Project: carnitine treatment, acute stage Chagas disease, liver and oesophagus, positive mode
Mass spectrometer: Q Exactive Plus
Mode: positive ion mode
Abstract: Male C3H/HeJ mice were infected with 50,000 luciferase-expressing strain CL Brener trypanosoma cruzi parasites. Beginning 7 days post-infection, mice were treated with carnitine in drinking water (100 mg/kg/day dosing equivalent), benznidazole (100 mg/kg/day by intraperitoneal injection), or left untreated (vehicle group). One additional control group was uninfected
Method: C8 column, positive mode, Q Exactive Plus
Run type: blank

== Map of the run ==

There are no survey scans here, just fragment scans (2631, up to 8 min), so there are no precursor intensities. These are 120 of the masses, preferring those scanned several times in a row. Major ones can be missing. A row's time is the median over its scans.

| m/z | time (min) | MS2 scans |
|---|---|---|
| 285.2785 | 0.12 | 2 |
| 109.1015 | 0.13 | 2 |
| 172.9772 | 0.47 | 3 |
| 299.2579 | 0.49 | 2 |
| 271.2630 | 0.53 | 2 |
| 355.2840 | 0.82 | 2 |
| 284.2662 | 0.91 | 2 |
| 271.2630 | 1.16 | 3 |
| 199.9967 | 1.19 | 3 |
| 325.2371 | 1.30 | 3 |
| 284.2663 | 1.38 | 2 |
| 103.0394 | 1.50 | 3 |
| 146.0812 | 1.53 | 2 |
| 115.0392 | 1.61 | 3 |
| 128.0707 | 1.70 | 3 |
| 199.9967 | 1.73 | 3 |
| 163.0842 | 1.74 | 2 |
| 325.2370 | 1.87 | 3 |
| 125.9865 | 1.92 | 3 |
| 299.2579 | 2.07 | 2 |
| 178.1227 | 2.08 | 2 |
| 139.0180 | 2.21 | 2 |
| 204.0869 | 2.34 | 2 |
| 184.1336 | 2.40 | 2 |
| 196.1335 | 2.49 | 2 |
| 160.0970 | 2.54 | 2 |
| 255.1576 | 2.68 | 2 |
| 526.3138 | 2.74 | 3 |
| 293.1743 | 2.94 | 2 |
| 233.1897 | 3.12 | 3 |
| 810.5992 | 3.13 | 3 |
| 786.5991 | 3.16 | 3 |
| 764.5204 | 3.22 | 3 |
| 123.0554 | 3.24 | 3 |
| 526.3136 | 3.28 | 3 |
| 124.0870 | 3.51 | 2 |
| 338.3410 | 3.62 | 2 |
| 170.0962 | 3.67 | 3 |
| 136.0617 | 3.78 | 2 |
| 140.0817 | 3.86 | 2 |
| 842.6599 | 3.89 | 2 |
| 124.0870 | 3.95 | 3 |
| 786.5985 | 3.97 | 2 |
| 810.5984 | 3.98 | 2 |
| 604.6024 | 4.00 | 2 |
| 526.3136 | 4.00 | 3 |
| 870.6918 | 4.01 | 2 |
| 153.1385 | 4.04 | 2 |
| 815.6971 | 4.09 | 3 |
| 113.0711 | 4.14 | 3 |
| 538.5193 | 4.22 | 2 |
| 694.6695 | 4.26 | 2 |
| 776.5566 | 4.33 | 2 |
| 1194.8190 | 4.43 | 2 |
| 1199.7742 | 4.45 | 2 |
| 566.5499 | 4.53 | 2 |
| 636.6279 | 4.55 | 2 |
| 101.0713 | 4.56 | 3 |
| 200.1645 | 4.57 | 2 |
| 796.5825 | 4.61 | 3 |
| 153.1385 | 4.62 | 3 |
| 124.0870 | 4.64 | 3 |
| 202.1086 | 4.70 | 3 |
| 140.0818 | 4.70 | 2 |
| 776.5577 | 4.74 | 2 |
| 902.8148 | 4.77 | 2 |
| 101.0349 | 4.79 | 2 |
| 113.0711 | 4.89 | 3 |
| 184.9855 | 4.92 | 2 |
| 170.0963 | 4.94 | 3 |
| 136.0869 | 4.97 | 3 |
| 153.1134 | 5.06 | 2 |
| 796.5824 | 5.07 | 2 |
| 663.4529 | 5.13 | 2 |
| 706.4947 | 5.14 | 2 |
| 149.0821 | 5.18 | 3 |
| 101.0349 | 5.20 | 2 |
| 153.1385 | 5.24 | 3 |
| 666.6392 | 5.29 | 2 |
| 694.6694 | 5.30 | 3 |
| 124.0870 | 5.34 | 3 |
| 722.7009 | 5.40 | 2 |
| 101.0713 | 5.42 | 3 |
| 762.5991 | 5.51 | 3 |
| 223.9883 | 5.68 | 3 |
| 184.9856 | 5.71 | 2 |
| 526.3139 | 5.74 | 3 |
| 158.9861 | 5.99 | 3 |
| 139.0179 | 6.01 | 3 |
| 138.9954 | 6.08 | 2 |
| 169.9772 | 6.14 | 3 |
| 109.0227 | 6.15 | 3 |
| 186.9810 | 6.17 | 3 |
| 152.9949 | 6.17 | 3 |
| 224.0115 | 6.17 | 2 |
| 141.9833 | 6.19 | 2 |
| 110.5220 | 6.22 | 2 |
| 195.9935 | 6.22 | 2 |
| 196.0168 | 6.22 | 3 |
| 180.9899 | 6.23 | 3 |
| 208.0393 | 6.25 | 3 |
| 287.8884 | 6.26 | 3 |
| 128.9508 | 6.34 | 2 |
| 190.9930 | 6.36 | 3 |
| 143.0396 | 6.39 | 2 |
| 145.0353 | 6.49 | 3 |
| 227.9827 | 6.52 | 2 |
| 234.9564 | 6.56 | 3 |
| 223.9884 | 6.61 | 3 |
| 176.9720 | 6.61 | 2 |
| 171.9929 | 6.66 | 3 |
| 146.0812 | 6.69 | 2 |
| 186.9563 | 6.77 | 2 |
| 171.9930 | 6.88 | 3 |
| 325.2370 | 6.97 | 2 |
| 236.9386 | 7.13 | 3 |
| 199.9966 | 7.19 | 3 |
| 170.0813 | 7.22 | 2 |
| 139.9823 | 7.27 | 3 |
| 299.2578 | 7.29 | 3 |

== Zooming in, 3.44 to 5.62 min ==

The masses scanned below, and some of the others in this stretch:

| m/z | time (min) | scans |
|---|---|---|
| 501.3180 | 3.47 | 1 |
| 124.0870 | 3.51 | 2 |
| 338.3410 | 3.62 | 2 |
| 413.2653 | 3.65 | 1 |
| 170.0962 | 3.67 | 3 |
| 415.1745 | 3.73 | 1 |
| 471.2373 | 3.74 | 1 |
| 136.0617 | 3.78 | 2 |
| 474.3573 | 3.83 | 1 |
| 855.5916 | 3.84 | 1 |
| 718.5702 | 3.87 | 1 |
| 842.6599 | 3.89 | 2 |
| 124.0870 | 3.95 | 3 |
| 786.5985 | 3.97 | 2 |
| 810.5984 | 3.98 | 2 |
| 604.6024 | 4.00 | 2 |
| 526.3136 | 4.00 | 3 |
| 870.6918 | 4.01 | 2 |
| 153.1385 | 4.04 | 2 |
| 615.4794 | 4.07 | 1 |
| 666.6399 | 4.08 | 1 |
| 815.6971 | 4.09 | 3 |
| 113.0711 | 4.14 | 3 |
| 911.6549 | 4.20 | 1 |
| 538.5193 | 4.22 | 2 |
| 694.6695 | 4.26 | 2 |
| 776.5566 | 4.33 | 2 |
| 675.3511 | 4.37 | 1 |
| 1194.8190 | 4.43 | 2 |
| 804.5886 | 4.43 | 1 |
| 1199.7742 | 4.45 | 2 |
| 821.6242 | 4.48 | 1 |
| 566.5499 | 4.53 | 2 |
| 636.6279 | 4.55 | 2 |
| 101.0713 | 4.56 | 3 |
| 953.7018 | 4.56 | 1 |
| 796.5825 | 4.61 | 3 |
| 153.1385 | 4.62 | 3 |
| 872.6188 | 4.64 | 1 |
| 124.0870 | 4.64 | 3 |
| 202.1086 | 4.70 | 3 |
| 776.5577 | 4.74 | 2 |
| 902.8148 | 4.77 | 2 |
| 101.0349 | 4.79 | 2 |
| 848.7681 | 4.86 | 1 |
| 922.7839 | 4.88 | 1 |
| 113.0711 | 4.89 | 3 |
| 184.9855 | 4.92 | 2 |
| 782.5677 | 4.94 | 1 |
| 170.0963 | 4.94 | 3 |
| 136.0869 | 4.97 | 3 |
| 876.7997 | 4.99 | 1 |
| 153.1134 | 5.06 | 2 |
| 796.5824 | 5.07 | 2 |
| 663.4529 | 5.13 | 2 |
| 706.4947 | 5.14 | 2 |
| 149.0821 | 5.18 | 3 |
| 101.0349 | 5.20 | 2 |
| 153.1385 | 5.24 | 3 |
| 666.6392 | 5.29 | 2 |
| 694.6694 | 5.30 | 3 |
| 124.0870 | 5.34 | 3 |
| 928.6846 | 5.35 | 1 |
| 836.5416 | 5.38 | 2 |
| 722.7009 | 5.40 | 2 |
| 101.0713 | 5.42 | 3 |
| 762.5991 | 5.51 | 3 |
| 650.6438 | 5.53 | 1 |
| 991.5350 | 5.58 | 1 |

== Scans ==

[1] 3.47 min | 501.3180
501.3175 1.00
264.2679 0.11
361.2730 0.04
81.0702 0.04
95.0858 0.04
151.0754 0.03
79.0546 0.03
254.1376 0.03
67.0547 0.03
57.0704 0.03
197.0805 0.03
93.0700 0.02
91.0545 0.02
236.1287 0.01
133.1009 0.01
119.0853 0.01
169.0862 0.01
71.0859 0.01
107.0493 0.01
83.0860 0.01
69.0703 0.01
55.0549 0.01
Fragments with one fitting formula: 133.1009 C10H13+, 119.0853 C9H11+, 107.0493 C7H7O+, 95.0858 C7H11+, 93.0700 C7H9+, 91.0545 C7H7+, 83.0860 C6H11+, 81.0702 C6H9+, 79.0546 C6H7+, 71.0859 C5H11+, 69.0703 C5H9+, 67.0547 C5H7+, 57.0704 C4H9+, 55.0549 C4H7+.

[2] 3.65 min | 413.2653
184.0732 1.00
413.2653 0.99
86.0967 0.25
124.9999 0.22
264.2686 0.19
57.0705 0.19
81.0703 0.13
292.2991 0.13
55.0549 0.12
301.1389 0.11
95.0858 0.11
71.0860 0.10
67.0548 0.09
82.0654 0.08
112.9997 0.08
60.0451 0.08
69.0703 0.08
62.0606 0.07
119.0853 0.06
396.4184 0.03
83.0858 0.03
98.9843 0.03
Fragments with one fitting formula: 119.0853 C9H11+, 95.0858 C7H11+, 86.0967 C5H12N+, 82.0654 C5H8N+, 81.0703 C6H9+, 71.0860 C5H11+, 69.0703 C5H9+, 67.0548 C5H7+, 62.0606 C2H8NO+, 60.0451 C2H6NO+, 57.0705 C4H9+, 55.0549 C4H7+.

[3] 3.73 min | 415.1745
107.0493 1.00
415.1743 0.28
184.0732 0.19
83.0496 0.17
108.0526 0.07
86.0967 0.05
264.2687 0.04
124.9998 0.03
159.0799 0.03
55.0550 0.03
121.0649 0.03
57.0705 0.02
Fragments with one fitting formula: 107.0493 C7H7O+, 86.0967 C5H12N+, 83.0496 C5H7O+.

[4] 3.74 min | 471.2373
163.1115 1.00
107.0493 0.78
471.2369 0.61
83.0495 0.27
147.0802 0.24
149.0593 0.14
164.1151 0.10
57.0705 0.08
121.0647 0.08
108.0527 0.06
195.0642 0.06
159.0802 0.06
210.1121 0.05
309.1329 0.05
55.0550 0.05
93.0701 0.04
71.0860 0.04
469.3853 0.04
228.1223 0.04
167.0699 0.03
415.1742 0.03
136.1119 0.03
Composition C27H35O7+; not identified further. This scan alone may not settle the call. Estimated probability 0.94.
Peaks: 55.0550 = C4H7+ | 57.0705 = C4H9+ | 71.0860 = C5H11+ | 83.0495 = C5H7O+ | 93.0701 = C7H9+ | 107.0493 = C7H7O+ | 121.0647 = C8H9O+ | 147.0802 = C10H11O+ | 149.0593 = C9H9O2+ | 159.0802 = C11H11O+ | 163.1115 = C11H15O+ | 309.1329 = C16H21O6+ loss of C11H14O | 471.2369 = C27H35O7+ precursor
Structure candidates for C27H34O7 [M+H]+, most likely first: CC(C)(C)c1cc(CCC(=O)OCC2(COC(=O)CCc3ccc(O)cc3)COC2)ccc1O (in silico) 14% | none of these 86%

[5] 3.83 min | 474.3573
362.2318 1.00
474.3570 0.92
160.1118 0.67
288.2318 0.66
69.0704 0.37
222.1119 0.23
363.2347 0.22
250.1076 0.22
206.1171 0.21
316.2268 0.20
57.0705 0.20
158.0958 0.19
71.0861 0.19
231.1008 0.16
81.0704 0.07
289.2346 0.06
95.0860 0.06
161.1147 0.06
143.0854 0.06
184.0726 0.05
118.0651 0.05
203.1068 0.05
Composition C29H48NO4+; not identified further. Estimated probability 0.97.
Peaks: 57.0705 = C4H9+ | 69.0704 = C5H9+ | 71.0861 = C5H11+ | 81.0704 = C6H9+ | 95.0860 = C7H11+ | 118.0651 = C8H8N+ | 143.0854 = C11H11+ | 158.0958 = C11H12N+ | 160.1118 = C11H14N+ | 203.1068 = C13H15O2+ | 206.1171 = C12H16NO2+ | 222.1119 = C12H16NO3+ | 250.1076 = C13H16NO4+ | 288.2318 = C19H30NO+ loss of C10H18O3 | 316.2268 = C20H30NO2+ loss of C9H18O2 | 474.3570 = C29H48NO4+ precursor

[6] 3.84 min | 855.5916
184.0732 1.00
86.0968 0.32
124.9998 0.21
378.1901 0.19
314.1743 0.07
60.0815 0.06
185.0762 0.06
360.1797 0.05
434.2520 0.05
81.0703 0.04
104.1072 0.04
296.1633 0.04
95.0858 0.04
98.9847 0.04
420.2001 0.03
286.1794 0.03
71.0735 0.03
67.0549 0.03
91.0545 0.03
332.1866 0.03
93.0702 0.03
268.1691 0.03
Fragments with one fitting formula: 86.0968 C5H12N+, 60.0815 C3H10N+.

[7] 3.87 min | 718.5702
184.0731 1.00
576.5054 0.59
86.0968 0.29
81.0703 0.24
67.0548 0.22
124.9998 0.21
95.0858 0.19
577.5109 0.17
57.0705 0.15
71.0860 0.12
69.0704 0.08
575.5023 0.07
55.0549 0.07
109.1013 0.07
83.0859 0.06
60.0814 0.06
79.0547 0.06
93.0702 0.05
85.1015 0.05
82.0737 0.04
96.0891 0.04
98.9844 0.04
Fragments with one fitting formula: 109.1013 C8H13+, 95.0858 C7H11+, 93.0702 C7H9+, 86.0968 C5H12N+, 83.0859 C6H11+, 81.0703 C6H9+, 79.0547 C6H7+, 71.0860 C5H11+, 69.0704 C5H9+, 67.0548 C5H7+, 60.0814 C3H10N+, 57.0705 C4H9+, 55.0549 C4H7+.

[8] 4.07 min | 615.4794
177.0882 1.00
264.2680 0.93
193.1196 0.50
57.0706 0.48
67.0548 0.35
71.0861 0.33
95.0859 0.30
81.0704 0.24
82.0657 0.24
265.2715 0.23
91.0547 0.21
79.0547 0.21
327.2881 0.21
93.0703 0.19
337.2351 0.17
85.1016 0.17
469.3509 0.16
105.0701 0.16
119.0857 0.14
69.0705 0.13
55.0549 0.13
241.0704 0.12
Fragments with one fitting formula: 119.0857 C9H11+, 105.0701 C8H9+, 95.0859 C7H11+, 93.0703 C7H9+, 91.0547 C7H7+, 85.1016 C6H13+, 82.0657 C5H8N+, 81.0704 C6H9+, 79.0547 C6H7+, 71.0861 C5H11+, 69.0705 C5H9+, 67.0548 C5H7+, 57.0706 C4H9+, 55.0549 C4H7+.

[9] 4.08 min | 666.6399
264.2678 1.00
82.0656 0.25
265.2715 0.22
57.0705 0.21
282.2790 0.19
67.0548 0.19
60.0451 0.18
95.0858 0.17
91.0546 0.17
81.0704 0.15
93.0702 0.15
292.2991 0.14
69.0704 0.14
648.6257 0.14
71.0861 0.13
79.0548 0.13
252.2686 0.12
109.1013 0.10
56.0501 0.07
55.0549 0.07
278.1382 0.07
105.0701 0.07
Composition C42H84NO4+; not identified further. Estimated probability 1.00. Likely class: Sphingolipids.
Peaks: 55.0549 = C4H7+ | 56.0501 = C3H6N+ | 57.0705 = C4H9+ | 60.0451 = C2H6NO+ | 67.0548 = C5H7+ | 69.0704 = C5H9+ | 71.0861 = C5H11+ | 79.0548 = C6H7+ | 81.0704 = C6H9+ | 82.0656 = C5H8N+ | 91.0546 = C7H7+ | 93.0702 = C7H9+ | 95.0858 = C7H11+ | 105.0701 = C8H9+ | 109.1013 = C8H13+ | 252.2686 = C17H34N+ | 282.2790 = C18H36NO+

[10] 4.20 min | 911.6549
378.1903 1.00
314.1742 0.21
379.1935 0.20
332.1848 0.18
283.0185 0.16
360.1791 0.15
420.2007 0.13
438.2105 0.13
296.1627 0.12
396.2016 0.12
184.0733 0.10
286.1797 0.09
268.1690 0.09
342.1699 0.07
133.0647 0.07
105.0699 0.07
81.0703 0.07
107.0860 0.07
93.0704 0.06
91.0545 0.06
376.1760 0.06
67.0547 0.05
Fragments with one fitting formula: 107.0860 C8H11+, 105.0699 C8H9+, 93.0704 C7H9+, 91.0545 C7H7+, 81.0703 C6H9+, 67.0547 C5H7+.

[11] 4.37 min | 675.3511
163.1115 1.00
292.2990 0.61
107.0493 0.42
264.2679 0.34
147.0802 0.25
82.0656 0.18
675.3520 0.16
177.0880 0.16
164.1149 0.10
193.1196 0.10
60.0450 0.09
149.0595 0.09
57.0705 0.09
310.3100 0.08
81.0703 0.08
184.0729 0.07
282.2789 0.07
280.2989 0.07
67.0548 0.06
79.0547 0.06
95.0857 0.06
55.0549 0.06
Fragments with one fitting formula: 107.0493 C7H7O+, 95.0857 C7H11+, 82.0656 C5H8N+, 81.0703 C6H9+, 79.0547 C6H7+, 67.0548 C5H7+, 60.0450 C2H6NO+, 57.0705 C4H9+, 55.0549 C4H7+.

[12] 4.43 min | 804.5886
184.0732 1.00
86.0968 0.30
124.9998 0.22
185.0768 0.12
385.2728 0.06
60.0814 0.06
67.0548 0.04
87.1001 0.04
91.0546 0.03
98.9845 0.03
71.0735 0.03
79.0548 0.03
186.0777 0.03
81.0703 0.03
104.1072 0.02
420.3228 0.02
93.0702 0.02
Tentative composition C47H83NO7P+. Estimated probability 0.58.
Peaks: 60.0814 = C3H10N+ | 86.0968 = C5H12N+ | 124.9998 = C2H6O4P+ | 184.0732 = C5H15NO4P+ | 385.2728 = C18H42O6P+

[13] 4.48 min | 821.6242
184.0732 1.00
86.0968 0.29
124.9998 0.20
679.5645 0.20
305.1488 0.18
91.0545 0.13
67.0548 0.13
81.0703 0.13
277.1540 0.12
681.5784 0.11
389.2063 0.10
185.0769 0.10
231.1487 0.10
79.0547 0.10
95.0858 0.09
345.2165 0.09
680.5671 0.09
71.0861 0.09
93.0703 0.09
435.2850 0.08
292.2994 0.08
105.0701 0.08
A weak lead: PC O-40:6, C48H86NO7P, [M+H]+. The selected precursor is its M+1 isotope peak. Estimated probability 0.69.

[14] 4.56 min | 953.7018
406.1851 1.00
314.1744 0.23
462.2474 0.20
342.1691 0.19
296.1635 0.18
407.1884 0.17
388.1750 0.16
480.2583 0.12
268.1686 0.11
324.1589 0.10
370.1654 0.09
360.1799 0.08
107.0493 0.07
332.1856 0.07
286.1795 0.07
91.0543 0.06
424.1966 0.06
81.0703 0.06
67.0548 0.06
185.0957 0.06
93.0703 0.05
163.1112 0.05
Fragments with one fitting formula: 107.0493 C7H7O+, 93.0703 C7H9+, 91.0543 C7H7+, 81.0703 C6H9+, 67.0548 C5H7+.

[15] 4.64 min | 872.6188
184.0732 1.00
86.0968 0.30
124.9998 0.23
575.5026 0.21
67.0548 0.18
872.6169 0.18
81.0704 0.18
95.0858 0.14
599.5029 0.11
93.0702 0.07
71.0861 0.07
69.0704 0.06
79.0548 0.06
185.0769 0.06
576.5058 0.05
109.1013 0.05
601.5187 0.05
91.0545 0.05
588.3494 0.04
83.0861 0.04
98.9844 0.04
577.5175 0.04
Precursor ion composition C51H87NO8P+; no structure assigned.
Peaks: 67.0548 = C5H7+ | 69.0704 = C5H9+ | 71.0861 = C5H11+ | 79.0548 = C6H7+ | 81.0704 = C6H9+ | 83.0861 = C6H11+ | 86.0968 = C5H12N+ | 91.0545 = C7H7+ | 93.0702 = C7H9+ | 95.0858 = C7H11+ | 109.1013 = C8H13+ | 124.9998 = C2H6O4P+ | 184.0732 = C5H15NO4P+ | 575.5026 = C37H67O4+ | 599.5029 = C39H67O4+ | 601.5187 = C39H69O4+ | 872.6169 = C51H87NO8P+ precursor

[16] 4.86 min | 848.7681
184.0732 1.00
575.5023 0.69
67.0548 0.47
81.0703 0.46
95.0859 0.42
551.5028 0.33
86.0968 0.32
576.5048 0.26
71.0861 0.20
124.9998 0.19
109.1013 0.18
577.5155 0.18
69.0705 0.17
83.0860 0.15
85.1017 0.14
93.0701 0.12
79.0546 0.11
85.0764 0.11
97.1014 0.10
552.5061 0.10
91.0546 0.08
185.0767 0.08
The ion is best explained as C53H102NO6+.
Peaks: 67.0548 = C5H7+ | 69.0705 = C5H9+ | 71.0861 = C5H11+ | 79.0546 = C6H7+ | 81.0703 = C6H9+ | 83.0860 = C6H11+ | 85.1017 = C6H13+ | 86.0968 = C5H12N+ | 91.0546 = C7H7+ | 93.0701 = C7H9+ | 95.0859 = C7H11+ | 97.1014 = C7H13+ | 109.1013 = C8H13+ | 551.5028 = C35H67O4+ | 575.5023 = C37H67O4+

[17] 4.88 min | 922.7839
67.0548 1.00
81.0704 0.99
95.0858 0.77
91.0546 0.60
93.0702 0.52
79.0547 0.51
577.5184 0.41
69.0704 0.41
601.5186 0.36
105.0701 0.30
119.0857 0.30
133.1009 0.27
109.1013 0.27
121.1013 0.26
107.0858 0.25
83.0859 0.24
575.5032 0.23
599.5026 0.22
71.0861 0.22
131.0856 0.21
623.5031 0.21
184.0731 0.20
Lipid: TG 56:7 (C59H100O6, [M+NH4]+). Only the total of carbons and double bonds is known.
Peaks: 67.0548 = C5H7+ | 69.0704 = C5H9+ | 71.0861 = C5H11+ | 79.0547 = C6H7+ | 81.0704 = C6H9+ | 83.0859 = C6H11+ | 91.0546 = C7H7+ | 93.0702 = C7H9+ | 95.0858 = C7H11+ | 105.0701 = C8H9+ | 107.0858 = C8H11+ | 109.1013 = C8H13+ | 119.0857 = C9H11+ | 121.1013 = C9H13+ | 131.0856 = C10H11+ | 133.1009 = C10H13+ | 575.5032 = C37H67O4+ | 577.5184 = C37H69O4+ | 599.5026 = C39H67O4+ | 601.5186 = C39H69O4+ | 623.5031 = C41H67O4+

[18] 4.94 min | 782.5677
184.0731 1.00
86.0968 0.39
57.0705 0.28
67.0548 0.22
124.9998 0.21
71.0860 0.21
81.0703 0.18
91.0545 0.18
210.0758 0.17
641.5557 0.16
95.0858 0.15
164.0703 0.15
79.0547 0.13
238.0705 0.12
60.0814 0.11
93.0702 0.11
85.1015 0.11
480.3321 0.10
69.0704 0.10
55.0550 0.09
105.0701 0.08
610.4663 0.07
Composition C44H81NO8P+; not identified further. Estimated probability 1.00. Likely class: Glycerophospholipids.
Peaks: 55.0550 = C4H7+ | 57.0705 = C4H9+ | 60.0814 = C3H10N+ | 67.0548 = C5H7+ | 69.0704 = C5H9+ | 71.0860 = C5H11+ | 79.0547 = C6H7+ | 81.0703 = C6H9+ | 85.1015 = C6H13+ | 86.0968 = C5H12N+ | 91.0545 = C7H7+ | 93.0702 = C7H9+ | 95.0858 = C7H11+ | 105.0701 = C8H9+ | 124.9998 = C2H6O4P+ | 164.0703 = C9H10NO2+ | 184.0731 = C5H15NO4P+ | 210.0758 = C10H12NO4+ | 238.0705 = C11H12NO5+

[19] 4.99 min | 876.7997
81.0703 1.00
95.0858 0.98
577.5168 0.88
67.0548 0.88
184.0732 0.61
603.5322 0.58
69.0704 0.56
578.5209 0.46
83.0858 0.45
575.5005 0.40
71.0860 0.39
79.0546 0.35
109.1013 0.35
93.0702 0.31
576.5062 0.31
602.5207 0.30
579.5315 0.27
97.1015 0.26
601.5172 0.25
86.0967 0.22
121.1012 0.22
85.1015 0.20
Level 4: C55H106NO6+.
Peaks: 67.0548 = C5H7+ | 69.0704 = C5H9+ | 71.0860 = C5H11+ | 79.0546 = C6H7+ | 81.0703 = C6H9+ | 83.0858 = C6H11+ | 85.1015 = C6H13+ | 86.0967 = C5H12N+ | 93.0702 = C7H9+ | 95.0858 = C7H11+ | 97.1015 = C7H13+ | 109.1013 = C8H13+ | 121.1012 = C9H13+

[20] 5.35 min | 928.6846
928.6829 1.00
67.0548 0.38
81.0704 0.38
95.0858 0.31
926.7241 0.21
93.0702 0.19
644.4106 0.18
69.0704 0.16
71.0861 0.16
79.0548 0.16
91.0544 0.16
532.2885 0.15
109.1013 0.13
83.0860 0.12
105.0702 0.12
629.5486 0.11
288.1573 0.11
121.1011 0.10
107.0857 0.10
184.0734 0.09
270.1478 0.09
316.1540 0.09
Fragments with one fitting formula: 121.1011 C9H13+, 109.1013 C8H13+, 107.0857 C8H11+, 105.0702 C8H9+, 95.0858 C7H11+, 93.0702 C7H9+, 91.0544 C7H7+, 83.0860 C6H11+, 81.0704 C6H9+, 79.0548 C6H7+, 71.0861 C5H11+, 69.0704 C5H9+, 67.0548 C5H7+.

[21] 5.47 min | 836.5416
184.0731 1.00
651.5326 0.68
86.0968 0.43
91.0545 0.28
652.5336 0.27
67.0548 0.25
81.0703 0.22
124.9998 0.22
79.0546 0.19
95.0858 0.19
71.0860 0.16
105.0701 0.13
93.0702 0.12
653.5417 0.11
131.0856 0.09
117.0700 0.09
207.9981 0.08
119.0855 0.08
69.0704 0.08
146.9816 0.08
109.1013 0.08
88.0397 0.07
C46H79NO10P+; most likely C46H78NO10P as [M+H]+. No structure assigned. Estimated probability 0.97.
Peaks: 67.0548 = C5H7+ | 69.0704 = C5H9+ | 71.0860 = C5H11+ | 79.0546 = C6H7+ | 81.0703 = C6H9+ | 86.0968 = C5H12N+ | 88.0397 = C3H6NO2+ | 91.0545 = C7H7+ | 93.0702 = C7H9+ | 95.0858 = C7H11+ | 105.0701 = C8H9+ | 109.1013 = C8H13+ | 117.0700 = C9H9+ | 119.0855 = C9H11+ | 124.9998 = C2H6O4P+ | 131.0856 = C10H11+ | 184.0731 = C5H15NO4P+

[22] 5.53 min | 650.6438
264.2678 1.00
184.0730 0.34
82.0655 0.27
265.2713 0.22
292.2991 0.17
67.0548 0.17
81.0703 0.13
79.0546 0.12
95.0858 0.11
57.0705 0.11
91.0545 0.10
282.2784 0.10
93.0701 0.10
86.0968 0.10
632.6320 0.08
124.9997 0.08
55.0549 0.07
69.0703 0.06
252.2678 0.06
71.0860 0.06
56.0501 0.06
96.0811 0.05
Lipid: Cer 18:1;O2/24:0 (C42H83NO3, [M+H]+).
Peaks: 55.0549 = C4H7+ | 56.0501 = C3H6N+ | 57.0705 = C4H9+ | 67.0548 = C5H7+ | 69.0703 = C5H9+ | 71.0860 = C5H11+ | 79.0546 = C6H7+ | 81.0703 = C6H9+ | 82.0655 = C5H8N+ | 91.0545 = C7H7+ | 93.0701 = C7H9+ | 95.0858 = C7H11+ | 96.0811 = C6H10N+

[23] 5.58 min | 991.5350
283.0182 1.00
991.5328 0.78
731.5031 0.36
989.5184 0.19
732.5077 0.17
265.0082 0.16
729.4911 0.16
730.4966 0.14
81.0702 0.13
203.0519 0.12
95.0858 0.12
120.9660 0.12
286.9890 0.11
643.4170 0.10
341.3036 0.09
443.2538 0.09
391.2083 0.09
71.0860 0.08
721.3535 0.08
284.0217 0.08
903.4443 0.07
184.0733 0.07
Fragments with one fitting formula: 95.0858 C7H11+, 81.0702 C6H9+, 71.0860 C5H11+.

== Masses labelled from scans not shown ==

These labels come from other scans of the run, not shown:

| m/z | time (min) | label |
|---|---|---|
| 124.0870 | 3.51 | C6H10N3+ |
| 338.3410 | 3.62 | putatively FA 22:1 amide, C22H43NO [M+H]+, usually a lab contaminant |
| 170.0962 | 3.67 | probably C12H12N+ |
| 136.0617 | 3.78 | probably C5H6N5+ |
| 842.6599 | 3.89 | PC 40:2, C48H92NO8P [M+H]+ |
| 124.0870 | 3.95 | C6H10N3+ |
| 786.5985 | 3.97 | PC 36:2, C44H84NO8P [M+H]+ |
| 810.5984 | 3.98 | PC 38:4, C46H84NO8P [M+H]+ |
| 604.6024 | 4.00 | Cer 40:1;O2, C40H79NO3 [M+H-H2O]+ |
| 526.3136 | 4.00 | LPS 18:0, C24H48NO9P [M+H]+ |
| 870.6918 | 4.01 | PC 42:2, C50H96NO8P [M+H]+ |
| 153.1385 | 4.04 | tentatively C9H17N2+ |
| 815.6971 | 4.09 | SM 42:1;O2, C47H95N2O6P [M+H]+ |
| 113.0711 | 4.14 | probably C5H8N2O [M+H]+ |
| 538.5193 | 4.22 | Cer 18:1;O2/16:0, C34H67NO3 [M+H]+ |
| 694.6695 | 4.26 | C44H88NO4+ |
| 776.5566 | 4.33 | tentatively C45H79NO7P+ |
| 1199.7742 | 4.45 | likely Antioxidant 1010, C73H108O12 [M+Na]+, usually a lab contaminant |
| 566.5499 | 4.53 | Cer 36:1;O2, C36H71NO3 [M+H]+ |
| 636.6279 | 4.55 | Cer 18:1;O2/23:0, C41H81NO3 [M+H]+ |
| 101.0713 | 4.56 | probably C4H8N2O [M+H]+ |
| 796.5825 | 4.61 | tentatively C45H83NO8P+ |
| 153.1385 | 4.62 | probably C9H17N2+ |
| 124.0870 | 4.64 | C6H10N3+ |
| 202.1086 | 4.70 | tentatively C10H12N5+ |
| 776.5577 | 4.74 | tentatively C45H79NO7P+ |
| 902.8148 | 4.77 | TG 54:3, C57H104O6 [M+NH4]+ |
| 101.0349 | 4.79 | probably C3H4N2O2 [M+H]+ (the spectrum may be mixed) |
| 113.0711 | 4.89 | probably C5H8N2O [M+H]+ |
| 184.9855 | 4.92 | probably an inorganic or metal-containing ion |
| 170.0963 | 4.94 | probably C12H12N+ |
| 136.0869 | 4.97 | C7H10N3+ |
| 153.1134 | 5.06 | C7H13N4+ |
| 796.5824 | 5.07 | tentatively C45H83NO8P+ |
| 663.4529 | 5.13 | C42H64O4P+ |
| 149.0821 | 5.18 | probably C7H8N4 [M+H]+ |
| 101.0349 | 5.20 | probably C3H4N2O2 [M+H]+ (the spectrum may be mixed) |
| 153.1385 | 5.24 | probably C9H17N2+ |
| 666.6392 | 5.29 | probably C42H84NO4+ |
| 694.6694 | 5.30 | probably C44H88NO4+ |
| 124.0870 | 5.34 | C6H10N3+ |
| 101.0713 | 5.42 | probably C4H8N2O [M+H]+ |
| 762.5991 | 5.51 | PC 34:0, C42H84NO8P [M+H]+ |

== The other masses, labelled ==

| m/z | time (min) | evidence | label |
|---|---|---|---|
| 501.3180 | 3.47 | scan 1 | unlabelled |
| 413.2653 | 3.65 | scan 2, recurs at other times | unlabelled (perhaps background, or a peak's tail) |
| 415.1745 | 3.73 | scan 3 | unlabelled |
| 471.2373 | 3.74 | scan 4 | probably C27H35O7+ |
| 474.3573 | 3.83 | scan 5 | C29H48NO4+ |
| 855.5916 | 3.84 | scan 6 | unlabelled |
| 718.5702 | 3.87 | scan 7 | unlabelled |
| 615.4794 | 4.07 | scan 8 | unlabelled |
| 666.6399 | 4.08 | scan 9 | C42H84NO4+ |
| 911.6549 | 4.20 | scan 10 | unlabelled |
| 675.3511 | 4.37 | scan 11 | unlabelled |
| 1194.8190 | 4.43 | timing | probably [M+NH4]+ of the molecule that gives 1199.7742 (likely Antioxidant 1010), usually a lab contaminant |
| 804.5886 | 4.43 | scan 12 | tentatively C47H83NO7P+ |
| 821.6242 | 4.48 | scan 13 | perhaps an isotope peak of C48H87NO7P+ |
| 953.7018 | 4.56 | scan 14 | unlabelled |
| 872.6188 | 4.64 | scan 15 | C51H87NO8P+ |
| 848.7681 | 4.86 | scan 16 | C53H102NO6+ |
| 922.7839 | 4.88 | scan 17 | TG 56:7, C59H100O6 [M+NH4]+ |
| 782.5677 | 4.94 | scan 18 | C44H81NO8P+ |
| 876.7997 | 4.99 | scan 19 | C55H106NO6+ |
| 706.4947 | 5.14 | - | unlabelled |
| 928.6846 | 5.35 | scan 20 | unlabelled |
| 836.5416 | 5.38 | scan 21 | probably C46H78NO10P [M+H]+ |
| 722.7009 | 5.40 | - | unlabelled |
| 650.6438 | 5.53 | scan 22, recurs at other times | Cer 18:1;O2/24:0, C42H83NO3 [M+H]+ (perhaps background, or a peak's tail) |
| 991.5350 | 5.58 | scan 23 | unlabelled |

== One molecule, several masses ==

- At 4.45 min, 2 masses probably come from one molecule, likely Antioxidant 1010 (C73H108O12), usually a lab contaminant: 1199.7742 [M+Na]+ and 1194.8190 [M+NH4]+.